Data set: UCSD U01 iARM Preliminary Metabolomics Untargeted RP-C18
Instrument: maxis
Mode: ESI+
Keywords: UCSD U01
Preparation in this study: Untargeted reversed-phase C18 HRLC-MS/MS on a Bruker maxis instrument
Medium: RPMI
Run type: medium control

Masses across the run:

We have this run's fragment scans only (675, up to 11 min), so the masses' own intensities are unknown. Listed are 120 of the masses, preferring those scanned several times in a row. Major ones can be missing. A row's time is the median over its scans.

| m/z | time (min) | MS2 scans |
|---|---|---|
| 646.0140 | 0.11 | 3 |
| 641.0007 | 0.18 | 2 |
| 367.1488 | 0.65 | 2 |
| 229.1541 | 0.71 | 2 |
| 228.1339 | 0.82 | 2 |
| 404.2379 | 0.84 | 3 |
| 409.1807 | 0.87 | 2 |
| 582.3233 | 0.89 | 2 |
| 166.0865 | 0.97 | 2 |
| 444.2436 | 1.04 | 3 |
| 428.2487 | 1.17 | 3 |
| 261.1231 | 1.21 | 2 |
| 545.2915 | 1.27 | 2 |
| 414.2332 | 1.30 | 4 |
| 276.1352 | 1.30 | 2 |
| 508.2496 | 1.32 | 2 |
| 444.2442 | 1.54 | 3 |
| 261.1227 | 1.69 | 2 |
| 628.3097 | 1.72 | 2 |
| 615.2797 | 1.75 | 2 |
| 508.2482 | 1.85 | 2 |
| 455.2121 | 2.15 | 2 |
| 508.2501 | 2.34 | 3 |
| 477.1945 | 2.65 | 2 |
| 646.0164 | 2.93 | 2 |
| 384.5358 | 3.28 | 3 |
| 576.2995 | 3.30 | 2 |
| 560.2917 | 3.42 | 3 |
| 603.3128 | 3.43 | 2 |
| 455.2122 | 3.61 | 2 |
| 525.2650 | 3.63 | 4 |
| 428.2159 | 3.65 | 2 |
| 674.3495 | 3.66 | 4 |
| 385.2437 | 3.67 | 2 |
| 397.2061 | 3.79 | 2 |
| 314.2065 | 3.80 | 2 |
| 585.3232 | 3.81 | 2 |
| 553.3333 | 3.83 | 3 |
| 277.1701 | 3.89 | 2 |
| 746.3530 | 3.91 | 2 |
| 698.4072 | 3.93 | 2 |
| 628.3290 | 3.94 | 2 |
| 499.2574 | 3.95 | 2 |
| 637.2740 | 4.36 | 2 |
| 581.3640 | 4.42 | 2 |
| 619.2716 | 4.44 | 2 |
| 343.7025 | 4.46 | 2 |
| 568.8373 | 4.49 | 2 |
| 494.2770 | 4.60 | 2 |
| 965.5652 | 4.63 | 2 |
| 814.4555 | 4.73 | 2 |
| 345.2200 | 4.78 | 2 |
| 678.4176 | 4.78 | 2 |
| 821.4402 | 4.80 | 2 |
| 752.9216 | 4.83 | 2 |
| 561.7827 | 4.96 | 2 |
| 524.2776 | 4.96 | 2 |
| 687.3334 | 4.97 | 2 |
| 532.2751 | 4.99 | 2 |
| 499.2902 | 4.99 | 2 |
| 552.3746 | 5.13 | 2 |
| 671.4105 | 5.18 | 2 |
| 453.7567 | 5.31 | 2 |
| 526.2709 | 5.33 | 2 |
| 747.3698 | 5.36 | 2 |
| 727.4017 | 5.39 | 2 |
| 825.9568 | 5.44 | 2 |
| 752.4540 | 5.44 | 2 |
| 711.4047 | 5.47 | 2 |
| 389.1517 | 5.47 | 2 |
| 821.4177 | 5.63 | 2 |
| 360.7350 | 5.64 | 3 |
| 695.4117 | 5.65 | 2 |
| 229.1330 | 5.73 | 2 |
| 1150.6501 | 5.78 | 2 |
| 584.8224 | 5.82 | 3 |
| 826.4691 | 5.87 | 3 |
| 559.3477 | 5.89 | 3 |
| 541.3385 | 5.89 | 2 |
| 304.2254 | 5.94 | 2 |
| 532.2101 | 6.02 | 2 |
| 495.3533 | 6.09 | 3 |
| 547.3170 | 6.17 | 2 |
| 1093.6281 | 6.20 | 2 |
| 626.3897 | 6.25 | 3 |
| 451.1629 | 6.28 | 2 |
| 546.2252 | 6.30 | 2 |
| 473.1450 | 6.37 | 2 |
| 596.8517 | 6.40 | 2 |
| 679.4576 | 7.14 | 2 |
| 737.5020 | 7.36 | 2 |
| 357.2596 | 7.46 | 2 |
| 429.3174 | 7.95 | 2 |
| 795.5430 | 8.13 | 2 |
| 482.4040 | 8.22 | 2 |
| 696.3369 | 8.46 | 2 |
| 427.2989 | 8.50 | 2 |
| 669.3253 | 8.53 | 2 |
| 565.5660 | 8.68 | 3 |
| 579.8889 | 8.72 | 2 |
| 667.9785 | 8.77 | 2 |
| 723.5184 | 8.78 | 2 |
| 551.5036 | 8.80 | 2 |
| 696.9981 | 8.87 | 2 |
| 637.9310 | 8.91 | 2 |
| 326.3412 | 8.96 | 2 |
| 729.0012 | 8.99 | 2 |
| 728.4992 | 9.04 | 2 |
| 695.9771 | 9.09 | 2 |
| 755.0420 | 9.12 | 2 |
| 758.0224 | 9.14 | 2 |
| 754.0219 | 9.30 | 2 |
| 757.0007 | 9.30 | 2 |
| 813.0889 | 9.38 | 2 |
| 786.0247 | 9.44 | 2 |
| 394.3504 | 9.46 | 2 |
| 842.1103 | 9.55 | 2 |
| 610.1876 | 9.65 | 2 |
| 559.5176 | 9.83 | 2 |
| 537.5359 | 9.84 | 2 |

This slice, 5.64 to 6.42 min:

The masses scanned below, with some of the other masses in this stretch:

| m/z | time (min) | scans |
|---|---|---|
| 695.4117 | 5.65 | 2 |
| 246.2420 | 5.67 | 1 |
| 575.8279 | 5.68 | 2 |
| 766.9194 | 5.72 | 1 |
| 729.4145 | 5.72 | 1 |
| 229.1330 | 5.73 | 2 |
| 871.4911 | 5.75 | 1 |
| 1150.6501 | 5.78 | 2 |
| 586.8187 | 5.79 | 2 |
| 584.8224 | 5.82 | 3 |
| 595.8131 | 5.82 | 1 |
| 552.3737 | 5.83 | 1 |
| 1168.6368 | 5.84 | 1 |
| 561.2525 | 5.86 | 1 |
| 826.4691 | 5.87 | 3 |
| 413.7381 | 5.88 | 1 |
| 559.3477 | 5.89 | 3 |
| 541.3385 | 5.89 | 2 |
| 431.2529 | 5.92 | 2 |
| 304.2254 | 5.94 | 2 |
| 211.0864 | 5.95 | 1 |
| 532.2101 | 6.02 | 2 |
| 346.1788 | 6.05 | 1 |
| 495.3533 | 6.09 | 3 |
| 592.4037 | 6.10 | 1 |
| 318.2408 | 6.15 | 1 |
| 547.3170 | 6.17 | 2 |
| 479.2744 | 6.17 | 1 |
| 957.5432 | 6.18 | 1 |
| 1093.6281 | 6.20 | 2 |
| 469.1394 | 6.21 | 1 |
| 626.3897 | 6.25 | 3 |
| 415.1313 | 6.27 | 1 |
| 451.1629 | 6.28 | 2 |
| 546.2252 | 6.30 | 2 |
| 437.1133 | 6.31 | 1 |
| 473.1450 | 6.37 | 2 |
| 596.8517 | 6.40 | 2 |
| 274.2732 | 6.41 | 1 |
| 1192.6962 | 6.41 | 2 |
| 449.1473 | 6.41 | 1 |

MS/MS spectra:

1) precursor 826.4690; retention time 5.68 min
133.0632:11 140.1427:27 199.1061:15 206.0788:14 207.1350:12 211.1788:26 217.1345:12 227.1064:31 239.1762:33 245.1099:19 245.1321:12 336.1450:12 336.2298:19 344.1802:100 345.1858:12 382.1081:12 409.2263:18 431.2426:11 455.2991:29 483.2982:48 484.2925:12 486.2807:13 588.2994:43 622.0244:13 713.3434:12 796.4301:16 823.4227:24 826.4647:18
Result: Ion C42H64N7O10+, likely [M+H]+ of C42H63N7O10; structure open. This scan alone may not settle the call.
Annotated peaks:
  140.1427: C9H18N+
  199.1061: C4H15N4O5+
  217.1345: C13H17N2O+
  239.1762: C13H23N2O2+
  796.4301: C40H58N7O10+ (loss of C2H6)
  826.4647: C42H64N7O10+ precursor

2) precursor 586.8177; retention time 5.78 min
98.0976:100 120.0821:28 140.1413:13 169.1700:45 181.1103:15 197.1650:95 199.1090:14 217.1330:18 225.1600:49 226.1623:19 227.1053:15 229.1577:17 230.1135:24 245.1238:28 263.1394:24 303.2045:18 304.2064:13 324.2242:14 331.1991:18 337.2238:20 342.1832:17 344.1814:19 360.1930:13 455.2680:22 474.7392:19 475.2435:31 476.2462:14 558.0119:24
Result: Fragments with one fitting formula: 169.1700 C10H21N2+, 98.0976 C6H12N+.

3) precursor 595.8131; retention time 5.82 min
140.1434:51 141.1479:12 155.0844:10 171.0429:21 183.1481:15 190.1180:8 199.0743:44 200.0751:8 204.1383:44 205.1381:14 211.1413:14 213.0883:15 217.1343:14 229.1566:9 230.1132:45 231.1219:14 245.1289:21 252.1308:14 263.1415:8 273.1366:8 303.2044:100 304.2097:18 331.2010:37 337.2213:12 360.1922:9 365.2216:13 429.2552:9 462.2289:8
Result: Fragments with one fitting formula: 140.1434 C9H18N+.

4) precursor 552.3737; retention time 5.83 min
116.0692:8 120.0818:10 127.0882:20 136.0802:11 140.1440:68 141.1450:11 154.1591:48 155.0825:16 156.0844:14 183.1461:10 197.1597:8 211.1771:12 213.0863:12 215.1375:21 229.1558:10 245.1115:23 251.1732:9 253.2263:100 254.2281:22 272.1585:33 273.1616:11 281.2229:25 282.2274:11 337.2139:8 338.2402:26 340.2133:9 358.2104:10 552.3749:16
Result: Fragments with one fitting formula: 154.1591 C10H20N+, 140.1440 C9H18N+, 116.0692 C5H10NO2+.

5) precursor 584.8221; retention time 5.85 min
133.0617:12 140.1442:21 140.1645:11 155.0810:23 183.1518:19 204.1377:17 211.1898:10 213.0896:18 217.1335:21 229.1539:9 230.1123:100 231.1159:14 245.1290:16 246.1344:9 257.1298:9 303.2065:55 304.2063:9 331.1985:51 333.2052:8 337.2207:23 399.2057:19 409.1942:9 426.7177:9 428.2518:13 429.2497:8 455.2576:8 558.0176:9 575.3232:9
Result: Fragments with one fitting formula: 140.1442 C9H18N+.

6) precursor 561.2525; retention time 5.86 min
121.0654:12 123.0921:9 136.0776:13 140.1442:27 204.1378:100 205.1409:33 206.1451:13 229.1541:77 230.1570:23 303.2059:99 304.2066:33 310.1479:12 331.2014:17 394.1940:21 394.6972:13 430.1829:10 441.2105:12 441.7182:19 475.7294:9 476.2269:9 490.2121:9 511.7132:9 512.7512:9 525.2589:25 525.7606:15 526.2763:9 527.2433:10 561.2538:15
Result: Formula C33H34F2N2O4 ([M+H]+), rings plus double bonds: 17. No structure assigned.
Annotated peaks:
  140.1442: C9H18N+
  561.2538: C33H35F2N2O4+ precursor

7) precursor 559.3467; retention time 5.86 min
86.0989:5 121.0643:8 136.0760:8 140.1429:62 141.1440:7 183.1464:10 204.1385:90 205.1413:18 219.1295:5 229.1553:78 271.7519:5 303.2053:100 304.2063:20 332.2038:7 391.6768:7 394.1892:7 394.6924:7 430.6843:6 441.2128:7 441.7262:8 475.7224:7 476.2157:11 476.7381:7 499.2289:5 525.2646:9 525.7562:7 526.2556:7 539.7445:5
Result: Best ion formula, uncertain: C30H47N4O6+.
Annotated peaks:
  121.0643: C8H9O+
  136.0760: C8H10NO+
  140.1429: C9H18N+
  204.1385: C13H18NO+
  229.1553: C11H21N2O3+

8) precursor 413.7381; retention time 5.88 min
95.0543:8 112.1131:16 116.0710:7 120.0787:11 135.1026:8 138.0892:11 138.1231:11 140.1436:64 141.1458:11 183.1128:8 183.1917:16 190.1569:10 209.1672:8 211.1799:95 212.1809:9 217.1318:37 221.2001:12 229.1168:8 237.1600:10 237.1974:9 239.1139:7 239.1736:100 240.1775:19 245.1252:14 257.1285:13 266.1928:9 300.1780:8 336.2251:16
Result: Fragments with one fitting formula: 140.1436 C9H18N+, 116.0710 C5H10NO2+, 112.1131 C7H14N+.

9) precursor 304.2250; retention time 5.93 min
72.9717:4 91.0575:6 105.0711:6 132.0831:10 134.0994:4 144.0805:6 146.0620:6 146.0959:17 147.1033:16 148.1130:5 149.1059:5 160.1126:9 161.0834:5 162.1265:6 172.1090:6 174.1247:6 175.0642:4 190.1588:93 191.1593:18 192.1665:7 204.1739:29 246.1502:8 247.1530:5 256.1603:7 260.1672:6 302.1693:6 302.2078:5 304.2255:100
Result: Tentative formulas, best first: C19H30NO2+ 0.31.

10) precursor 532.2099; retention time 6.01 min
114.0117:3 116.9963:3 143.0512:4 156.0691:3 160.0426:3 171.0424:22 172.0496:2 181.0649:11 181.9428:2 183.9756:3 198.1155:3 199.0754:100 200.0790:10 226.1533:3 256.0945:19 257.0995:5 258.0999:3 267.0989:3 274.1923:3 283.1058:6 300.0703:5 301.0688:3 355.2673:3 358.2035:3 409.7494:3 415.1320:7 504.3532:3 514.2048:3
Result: Tentative formulas, best first: C27H35NO8P+ 0.08.

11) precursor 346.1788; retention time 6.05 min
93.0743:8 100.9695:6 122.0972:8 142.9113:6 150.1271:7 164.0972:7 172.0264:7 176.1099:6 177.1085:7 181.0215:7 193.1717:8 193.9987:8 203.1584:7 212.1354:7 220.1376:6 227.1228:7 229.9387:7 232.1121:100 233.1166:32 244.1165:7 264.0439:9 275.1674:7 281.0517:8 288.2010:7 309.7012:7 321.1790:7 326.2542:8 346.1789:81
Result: Best ion formula, uncertain: C23H24NO2+. This scan alone may not settle the call.
Annotated peaks:
  122.0972: C8H12N+
  150.1271: C10H16N+
  232.1121: C17H14N+
  346.1789: C23H24NO2+ precursor

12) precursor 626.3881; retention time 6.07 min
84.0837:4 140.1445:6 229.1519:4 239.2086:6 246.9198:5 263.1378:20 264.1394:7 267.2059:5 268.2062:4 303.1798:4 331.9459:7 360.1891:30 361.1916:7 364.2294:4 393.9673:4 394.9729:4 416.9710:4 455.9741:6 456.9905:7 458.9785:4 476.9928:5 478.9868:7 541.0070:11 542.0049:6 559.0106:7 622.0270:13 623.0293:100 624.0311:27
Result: Best ion formula, uncertain: C34H52N5O6+. Some main peaks are unassigned, so the spectrum may be mixed.

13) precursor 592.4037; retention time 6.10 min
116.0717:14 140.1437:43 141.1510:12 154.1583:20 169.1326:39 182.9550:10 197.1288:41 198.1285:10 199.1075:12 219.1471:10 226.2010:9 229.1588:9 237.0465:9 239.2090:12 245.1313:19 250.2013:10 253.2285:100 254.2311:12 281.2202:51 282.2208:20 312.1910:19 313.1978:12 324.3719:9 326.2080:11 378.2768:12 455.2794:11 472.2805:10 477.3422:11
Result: Fragments with one fitting formula: 154.1583 C10H20N+, 140.1437 C9H18N+, 116.0717 C5H10NO2+.

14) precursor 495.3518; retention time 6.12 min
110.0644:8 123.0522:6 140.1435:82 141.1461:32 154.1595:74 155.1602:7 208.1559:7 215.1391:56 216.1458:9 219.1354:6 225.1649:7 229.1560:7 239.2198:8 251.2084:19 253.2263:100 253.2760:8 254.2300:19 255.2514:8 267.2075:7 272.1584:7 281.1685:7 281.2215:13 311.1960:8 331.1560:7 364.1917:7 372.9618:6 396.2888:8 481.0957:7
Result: Fragments with one fitting formula: 154.1595 C10H20N+, 140.1435 C9H18N+.

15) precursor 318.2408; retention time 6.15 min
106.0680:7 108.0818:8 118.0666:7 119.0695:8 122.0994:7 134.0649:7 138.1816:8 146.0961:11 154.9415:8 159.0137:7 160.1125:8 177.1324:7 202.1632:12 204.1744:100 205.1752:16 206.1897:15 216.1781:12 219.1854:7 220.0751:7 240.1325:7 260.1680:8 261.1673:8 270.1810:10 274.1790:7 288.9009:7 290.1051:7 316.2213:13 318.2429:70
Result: Best ion formula, uncertain: C20H32NO2+. This scan alone may not settle the call.
Annotated peaks:
  108.0818: C7H10N+
  118.0666: C8H8N+
  146.0961: C10H12N+
  160.1125: C11H14N+
  204.1744: C14H22N+
  206.1897: C14H24N+
  260.1680: C16H22NO2+ (loss of C4H10)
  274.1790: C17H24NO2+ (loss of C3H8)
  318.2429: C20H32NO2+ precursor

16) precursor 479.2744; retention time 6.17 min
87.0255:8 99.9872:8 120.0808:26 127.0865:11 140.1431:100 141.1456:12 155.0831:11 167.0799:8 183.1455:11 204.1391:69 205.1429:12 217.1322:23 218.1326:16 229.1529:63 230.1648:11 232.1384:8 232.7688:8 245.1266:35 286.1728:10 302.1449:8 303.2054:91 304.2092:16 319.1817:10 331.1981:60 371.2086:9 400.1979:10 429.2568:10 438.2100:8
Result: Fragments with one fitting formula: 140.1431 C9H18N+.

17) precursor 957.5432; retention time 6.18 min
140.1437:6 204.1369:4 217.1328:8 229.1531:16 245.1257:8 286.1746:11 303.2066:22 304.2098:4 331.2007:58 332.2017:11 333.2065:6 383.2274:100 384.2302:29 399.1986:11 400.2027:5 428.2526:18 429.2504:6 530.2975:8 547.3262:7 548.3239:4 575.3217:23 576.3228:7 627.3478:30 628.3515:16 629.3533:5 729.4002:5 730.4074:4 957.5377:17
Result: Ion C51H73N8O10+, likely [M+H]+ of C51H72N8O10; structure open.
Annotated peaks:
  140.1437: C9H18N+
  957.5377: C51H73N8O10+ precursor

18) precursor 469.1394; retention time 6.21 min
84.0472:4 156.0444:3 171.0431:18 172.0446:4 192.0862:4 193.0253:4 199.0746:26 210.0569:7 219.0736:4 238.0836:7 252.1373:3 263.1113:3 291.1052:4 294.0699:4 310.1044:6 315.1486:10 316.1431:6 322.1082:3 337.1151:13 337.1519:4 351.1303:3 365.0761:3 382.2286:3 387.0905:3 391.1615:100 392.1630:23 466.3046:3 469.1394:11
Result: Best ion formula, uncertain: C22H26N2NaO6S+. This ion alone may not settle the call.
Annotated peaks:
  219.0736: C9H12N2NaO3+
  238.0836: C13H13NNaO2+
  310.1044: C16H17NNaO4+
  391.1615: C21H24N2NaO4+ (loss of CH2O2S)
  469.1394: C22H26N2NaO6S+ precursor

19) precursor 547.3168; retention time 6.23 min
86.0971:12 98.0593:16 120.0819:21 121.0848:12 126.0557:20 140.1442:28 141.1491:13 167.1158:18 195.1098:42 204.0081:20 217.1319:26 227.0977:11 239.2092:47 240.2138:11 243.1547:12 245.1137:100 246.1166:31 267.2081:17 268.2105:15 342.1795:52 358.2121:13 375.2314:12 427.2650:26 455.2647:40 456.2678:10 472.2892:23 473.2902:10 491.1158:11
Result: Precursor loses C2H5NO2 to 472.2892. Fragments with one fitting formula: 140.1442 C9H18N+, 121.0848 C5H13O3+, 86.0971 C5H12N+.

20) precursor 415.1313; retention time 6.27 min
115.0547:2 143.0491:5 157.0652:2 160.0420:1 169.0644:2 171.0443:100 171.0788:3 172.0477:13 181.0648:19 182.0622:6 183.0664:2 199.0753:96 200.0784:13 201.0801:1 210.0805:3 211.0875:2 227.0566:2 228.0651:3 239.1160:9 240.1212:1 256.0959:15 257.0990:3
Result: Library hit: nafcillin; C21H22N2O5S; [M+H]+; CCOc1ccc2ccccc2c1C(=O)NC1C(=O)N2C1SC(C)(C)C2C(=O)O.
Annotated peaks:
  115.0547: C9H7+
  143.0491: C10H7O+
  210.0805: C7H16NO4S+
  211.0875: C13H11N2O+
  256.0959: C15H14NO3+

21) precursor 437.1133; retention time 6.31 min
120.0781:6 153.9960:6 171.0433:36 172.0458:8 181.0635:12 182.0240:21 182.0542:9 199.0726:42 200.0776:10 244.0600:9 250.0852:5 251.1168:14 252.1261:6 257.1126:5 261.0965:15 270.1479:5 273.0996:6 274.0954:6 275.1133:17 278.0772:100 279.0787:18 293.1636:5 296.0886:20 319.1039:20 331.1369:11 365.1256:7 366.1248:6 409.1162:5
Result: Comes out with scan 20, and the two masses fit one molecule, C21H22N2O5S, as [M+H]+ there and [M+Na]+ here. The ion is then C21H22N2NaO5S+.
Annotated peaks:
  120.0781: C6H11NNa+
  153.9960: C6H4NO2S+
  261.0965: C15H17O2S+
  273.0996: C16H14N2NaO+
  296.0886: C15H15NNaO4+
  409.1162: C20H22N2NaO4S+ (loss of CO)

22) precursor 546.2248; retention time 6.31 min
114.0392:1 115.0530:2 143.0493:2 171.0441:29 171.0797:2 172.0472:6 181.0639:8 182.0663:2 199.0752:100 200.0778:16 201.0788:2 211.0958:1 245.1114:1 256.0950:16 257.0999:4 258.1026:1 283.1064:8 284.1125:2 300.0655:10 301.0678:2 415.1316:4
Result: Best ion formula, uncertain: C27H36N3O7S+.

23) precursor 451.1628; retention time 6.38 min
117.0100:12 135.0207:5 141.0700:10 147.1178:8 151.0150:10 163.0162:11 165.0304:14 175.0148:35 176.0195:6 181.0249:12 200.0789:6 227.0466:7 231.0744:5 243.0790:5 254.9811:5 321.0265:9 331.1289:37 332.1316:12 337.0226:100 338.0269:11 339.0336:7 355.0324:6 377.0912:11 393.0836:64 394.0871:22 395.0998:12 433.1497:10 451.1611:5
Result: Tentative formulas, best first: C23H23N4O6+ 0.45. Precursor loses C4H8 to 395.0998.

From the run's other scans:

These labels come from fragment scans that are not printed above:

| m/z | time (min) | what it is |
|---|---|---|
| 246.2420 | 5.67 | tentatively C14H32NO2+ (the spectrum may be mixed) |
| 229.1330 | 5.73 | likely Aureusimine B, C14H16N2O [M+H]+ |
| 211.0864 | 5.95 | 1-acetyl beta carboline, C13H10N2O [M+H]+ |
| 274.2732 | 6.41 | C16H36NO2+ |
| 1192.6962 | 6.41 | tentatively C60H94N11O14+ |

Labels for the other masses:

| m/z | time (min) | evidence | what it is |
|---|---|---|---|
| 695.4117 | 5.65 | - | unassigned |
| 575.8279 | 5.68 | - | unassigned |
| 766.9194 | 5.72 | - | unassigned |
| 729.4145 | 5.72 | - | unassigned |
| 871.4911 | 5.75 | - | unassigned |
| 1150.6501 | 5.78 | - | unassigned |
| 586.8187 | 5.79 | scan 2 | unassigned |
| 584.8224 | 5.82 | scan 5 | unassigned |
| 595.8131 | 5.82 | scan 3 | unassigned |
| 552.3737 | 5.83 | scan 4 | unassigned |
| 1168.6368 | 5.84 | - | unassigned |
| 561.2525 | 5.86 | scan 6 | probably C33H34F2N2O4 [M+H]+ |
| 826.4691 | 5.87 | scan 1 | probably C42H63N7O10 [M+H]+ |
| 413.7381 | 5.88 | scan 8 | unassigned |
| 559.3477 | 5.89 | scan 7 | tentatively C30H47N4O6+ |
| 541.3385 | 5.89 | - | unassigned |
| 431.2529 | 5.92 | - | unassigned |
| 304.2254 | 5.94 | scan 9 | unassigned |
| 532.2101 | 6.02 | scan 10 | unassigned |
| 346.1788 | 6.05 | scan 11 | tentatively C23H24NO2+ |
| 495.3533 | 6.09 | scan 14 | unassigned |
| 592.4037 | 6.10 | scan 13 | unassigned |
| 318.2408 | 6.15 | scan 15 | tentatively C20H32NO2+ |
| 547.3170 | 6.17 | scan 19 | unassigned |
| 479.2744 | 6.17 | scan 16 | unassigned |
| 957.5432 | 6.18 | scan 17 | probably C51H72N8O10 [M+H]+ |
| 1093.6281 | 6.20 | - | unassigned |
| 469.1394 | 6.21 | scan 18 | tentatively C22H26N2NaO6S+ |
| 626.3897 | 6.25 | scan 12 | tentatively C34H52N5O6+ (the spectrum may be mixed) |
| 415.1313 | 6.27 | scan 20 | putatively nafcillin, C21H22N2O5S [M+H]+ |
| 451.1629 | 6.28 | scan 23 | unassigned |
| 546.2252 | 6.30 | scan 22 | tentatively C27H36N3O7S+ |
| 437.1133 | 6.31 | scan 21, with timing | probably [M+Na]+ of the molecule that gives 415.1313 (putatively nafcillin) |
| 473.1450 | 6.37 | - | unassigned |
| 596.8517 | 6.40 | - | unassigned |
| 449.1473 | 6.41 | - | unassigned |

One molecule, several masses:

- At 6.27 min, 2 masses probably come from one molecule, putatively nafcillin (C21H22N2O5S): 415.1313 [M+H]+ and 437.1133 [M+Na]+.